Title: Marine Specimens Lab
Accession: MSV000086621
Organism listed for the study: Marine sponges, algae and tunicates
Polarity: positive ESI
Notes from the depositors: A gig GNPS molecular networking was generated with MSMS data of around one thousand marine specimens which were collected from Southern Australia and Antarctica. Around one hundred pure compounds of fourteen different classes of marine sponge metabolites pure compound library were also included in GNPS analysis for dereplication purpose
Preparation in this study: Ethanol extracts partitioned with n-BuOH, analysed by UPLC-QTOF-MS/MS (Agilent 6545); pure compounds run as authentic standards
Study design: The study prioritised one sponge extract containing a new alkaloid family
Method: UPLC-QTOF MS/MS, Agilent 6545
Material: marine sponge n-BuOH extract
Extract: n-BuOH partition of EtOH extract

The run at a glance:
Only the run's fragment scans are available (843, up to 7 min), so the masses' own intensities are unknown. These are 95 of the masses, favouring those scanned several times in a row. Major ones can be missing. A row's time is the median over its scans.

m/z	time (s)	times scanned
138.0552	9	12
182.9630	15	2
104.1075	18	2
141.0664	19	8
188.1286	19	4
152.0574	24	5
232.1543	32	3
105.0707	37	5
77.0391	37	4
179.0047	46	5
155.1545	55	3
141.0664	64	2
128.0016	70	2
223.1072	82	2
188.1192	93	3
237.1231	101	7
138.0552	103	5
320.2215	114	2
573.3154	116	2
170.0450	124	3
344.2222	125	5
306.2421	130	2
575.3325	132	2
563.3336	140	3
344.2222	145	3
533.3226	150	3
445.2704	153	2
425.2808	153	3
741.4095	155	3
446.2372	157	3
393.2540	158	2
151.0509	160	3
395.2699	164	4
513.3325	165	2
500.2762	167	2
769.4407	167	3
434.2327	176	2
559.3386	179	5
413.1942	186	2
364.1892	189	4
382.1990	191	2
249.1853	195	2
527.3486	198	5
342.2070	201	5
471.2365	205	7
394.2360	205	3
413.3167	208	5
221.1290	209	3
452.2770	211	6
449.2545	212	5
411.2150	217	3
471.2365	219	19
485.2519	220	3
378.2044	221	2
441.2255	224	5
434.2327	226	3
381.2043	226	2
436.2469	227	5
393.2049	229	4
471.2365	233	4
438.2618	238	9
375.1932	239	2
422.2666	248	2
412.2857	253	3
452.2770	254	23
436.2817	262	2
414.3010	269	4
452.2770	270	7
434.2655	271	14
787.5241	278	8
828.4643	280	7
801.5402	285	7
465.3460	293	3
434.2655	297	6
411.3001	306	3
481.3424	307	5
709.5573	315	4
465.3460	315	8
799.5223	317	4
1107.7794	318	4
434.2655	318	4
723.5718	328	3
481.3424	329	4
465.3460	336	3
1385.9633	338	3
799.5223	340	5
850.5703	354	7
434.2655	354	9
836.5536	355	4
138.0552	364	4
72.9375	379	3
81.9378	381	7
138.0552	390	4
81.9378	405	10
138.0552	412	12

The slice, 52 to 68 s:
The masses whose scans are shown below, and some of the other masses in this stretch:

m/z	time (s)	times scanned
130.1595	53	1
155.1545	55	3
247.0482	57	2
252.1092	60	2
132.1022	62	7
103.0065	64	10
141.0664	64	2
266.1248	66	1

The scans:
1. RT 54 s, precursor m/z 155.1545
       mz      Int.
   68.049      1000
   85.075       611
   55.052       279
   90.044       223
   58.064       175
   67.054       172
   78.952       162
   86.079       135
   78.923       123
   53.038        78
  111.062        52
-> C9H19N2+; most likely C9H18N2 as [M+H]+. No structure assigned.
Peak formulas, by exact mass: 53.038: C4H5+ | 58.064: C3H8N+ loss of C6H11N | 67.054: C5H7+ loss of C4H12N2 | 68.049: C4H6N+ loss of C5H13N | 85.075: C4H9N2+ loss of C5H10

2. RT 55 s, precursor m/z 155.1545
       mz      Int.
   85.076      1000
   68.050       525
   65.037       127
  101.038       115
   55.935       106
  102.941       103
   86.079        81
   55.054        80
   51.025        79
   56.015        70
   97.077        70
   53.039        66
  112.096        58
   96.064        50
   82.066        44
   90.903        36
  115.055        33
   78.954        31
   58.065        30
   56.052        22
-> C9H19N2+; most likely C9H18N2 as [M+H]+. No structure assigned.
Peak formulas, by exact mass: 53.039: C4H5+ | 55.054: C4H7+ | 65.037: C5H5+ | 68.050: C4H6N+ loss of C5H13N | 82.066: C5H8N+ loss of C4H11N | 85.076: C4H9N2+ loss of C5H10 | 97.077: C5H9N2+ loss of C4H10

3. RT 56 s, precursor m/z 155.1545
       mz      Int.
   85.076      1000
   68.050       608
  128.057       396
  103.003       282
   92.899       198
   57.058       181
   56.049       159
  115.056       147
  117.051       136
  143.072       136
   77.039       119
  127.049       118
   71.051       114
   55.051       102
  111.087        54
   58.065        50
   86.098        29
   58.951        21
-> Tentative composition C9H19N2+.
Peak formulas, by exact mass: 56.049: C3H6N+ loss of C6H13N | 58.065: C3H8N+ loss of C6H11N | 68.050: C4H6N+ loss of C5H13N | 77.039: C6H5+ | 85.076: C4H9N2+ loss of C5H10

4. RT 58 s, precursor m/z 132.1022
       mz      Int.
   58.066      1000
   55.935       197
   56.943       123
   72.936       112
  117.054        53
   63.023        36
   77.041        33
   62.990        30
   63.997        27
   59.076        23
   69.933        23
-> C6H14NO2+; most likely C6H13NO2 as [M+H]+. No structure assigned.
Peak formulas, by exact mass: 58.066: C3H8N+ loss of C3H6O2

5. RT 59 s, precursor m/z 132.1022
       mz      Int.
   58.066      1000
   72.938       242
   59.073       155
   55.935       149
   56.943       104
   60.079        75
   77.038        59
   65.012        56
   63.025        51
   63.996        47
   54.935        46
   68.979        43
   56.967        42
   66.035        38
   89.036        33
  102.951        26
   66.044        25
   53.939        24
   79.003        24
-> C6H14NO2+; most likely C6H13NO2 as [M+H]+. No structure assigned.
Peak formulas, by exact mass: 58.066: C3H8N+ loss of C3H6O2

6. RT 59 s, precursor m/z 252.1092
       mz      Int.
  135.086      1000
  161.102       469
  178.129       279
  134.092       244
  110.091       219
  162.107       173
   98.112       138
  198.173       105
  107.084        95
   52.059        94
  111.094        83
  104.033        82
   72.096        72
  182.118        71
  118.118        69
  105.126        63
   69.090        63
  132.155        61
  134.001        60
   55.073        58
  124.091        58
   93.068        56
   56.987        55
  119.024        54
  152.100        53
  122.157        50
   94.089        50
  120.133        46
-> Fragments with one fitting formula: 104.033 C3H6NO3+.

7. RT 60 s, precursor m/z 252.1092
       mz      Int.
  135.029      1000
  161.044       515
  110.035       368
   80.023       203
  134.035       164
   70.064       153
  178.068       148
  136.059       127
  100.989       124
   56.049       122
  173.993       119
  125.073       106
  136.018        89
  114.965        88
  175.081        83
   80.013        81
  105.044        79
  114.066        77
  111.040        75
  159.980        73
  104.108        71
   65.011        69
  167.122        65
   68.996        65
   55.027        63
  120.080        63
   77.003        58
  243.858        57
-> Fragments with one fitting formula: 104.108 C5H14NO+, 70.064 C4H8N+, 56.049 C3H6N+. Often a marker: 70.064 (proline immonium); isomers are possible.

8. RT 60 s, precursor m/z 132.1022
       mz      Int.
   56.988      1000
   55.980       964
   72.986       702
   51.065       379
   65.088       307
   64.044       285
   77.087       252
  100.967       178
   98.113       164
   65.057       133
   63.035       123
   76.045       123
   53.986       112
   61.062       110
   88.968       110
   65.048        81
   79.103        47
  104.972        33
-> Tentative composition C6H14NO2+. This scan alone may not settle the call. Some main peaks are unassigned, so the spectrum may be mixed.

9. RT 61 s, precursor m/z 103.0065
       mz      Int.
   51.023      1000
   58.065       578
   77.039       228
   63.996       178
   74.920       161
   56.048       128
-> Not annotated.

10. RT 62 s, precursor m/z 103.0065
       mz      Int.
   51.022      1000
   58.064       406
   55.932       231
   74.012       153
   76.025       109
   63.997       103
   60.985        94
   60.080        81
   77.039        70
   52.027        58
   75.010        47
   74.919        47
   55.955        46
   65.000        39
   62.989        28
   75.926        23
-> No annotation.

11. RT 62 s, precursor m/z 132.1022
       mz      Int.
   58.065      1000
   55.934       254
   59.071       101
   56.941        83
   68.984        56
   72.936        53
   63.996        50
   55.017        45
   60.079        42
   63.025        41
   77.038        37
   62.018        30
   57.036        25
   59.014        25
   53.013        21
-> C6H14NO2+; most likely C6H13NO2 as [M+H]+. No structure assigned.
Peak formulas, by exact mass: 55.017: C3H3O+ | 58.065: C3H8N+ loss of C3H6O2 | 60.079: C3H10N+ loss of C3H4O2

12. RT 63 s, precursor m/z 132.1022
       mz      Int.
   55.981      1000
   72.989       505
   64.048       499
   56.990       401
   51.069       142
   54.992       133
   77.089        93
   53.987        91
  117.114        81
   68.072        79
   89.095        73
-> Tentative composition C6H14NO2+. This scan alone may not settle the call. Some main peaks are unassigned, so the spectrum may be mixed.

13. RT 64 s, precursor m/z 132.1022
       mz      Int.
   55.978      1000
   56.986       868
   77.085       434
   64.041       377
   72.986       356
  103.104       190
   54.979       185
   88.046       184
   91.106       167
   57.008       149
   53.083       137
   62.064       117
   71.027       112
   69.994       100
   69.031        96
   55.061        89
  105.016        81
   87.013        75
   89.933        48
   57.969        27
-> Tentative composition C6H14NO2+. This scan alone may not settle the call. Some main peaks are unassigned, so the spectrum may be mixed.

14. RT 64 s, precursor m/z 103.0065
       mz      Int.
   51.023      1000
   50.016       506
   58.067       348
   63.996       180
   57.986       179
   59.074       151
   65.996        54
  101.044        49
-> Precursor loses CH3NO to 57.986.

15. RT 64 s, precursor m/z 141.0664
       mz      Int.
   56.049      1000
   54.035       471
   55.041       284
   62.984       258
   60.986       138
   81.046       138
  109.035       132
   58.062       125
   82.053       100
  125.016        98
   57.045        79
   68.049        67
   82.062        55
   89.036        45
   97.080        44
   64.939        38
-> C6H9N2O2+; most likely C6H8N2O2 as [M+H]+. No structure assigned. This scan alone may not settle the call.
Peak formulas, by exact mass: 54.035: C3H4N+ loss of C3H5NO2 | 56.049: C3H6N+ loss of C3H3NO2 | 68.049: C4H6N+ loss of C2H3NO2
Possible structures for C6H8N2O2 [M+H]+ (probability): methyl 1-methyl-1H-pyrazole-5-carboxylate, COC(=O)c1ccnn1C, p=0.08 | 2,5-dimethylpyrazole-3-carboxylic acid, Cc1cc(C(=O)O)n(C)n1, p=0.03 | none of these, p=0.89

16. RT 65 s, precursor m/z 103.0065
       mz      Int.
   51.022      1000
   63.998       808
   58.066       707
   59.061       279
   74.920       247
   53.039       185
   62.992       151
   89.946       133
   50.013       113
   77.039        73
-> Unassigned.

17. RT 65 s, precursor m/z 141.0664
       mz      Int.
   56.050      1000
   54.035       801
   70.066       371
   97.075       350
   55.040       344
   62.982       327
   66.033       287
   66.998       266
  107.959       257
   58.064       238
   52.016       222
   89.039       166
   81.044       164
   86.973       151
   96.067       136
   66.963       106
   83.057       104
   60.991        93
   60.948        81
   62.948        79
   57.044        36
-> Tentative composition C6H9N2O2+.
Peak formulas, by exact mass: 54.035: C3H4N+ loss of C3H5NO2 | 56.050: C3H6N+ loss of C3H3NO2 | 58.064: C3H8N+ loss of C3HNO2 | 66.033: C4H4N+ loss of C2H5NO2 | 70.066: C4H8N+ loss of C2HNO2 | 81.044: C4H5N2+ loss of C2H4O2 | 97.075: C5H9N2+ loss of CO2

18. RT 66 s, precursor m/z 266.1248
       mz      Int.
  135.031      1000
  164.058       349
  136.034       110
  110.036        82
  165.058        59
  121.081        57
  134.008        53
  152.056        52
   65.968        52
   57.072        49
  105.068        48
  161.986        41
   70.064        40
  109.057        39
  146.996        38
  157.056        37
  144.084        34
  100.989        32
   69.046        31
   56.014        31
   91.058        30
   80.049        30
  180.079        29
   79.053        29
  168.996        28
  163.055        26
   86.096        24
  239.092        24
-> C11H16N5O3+; most likely C11H15N5O3 as [M+H]+. No structure assigned. Likely class: Imidazopyrimidines.
Peak formulas, by exact mass: 70.064: C4H8N+ | 110.036: C4H4N3O+ | 135.031: C5H3N4O+ | 152.056: C5H6N5O+

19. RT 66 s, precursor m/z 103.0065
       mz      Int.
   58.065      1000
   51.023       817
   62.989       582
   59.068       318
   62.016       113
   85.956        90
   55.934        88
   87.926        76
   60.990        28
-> No annotation.

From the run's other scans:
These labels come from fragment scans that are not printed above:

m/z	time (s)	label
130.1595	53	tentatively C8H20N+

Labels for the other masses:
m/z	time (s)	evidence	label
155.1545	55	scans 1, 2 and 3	probably C9H18N2 [M+H]+
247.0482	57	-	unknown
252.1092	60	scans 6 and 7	unknown
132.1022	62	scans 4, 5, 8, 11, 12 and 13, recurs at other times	probably C6H13NO2 [M+H]+ (perhaps background, or a peak's tail)
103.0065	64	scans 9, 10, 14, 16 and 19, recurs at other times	unknown (perhaps background, or a peak's tail)
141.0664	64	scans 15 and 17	probably C6H8N2O2 [M+H]+
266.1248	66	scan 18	probably C11H15N5O3 [M+H]+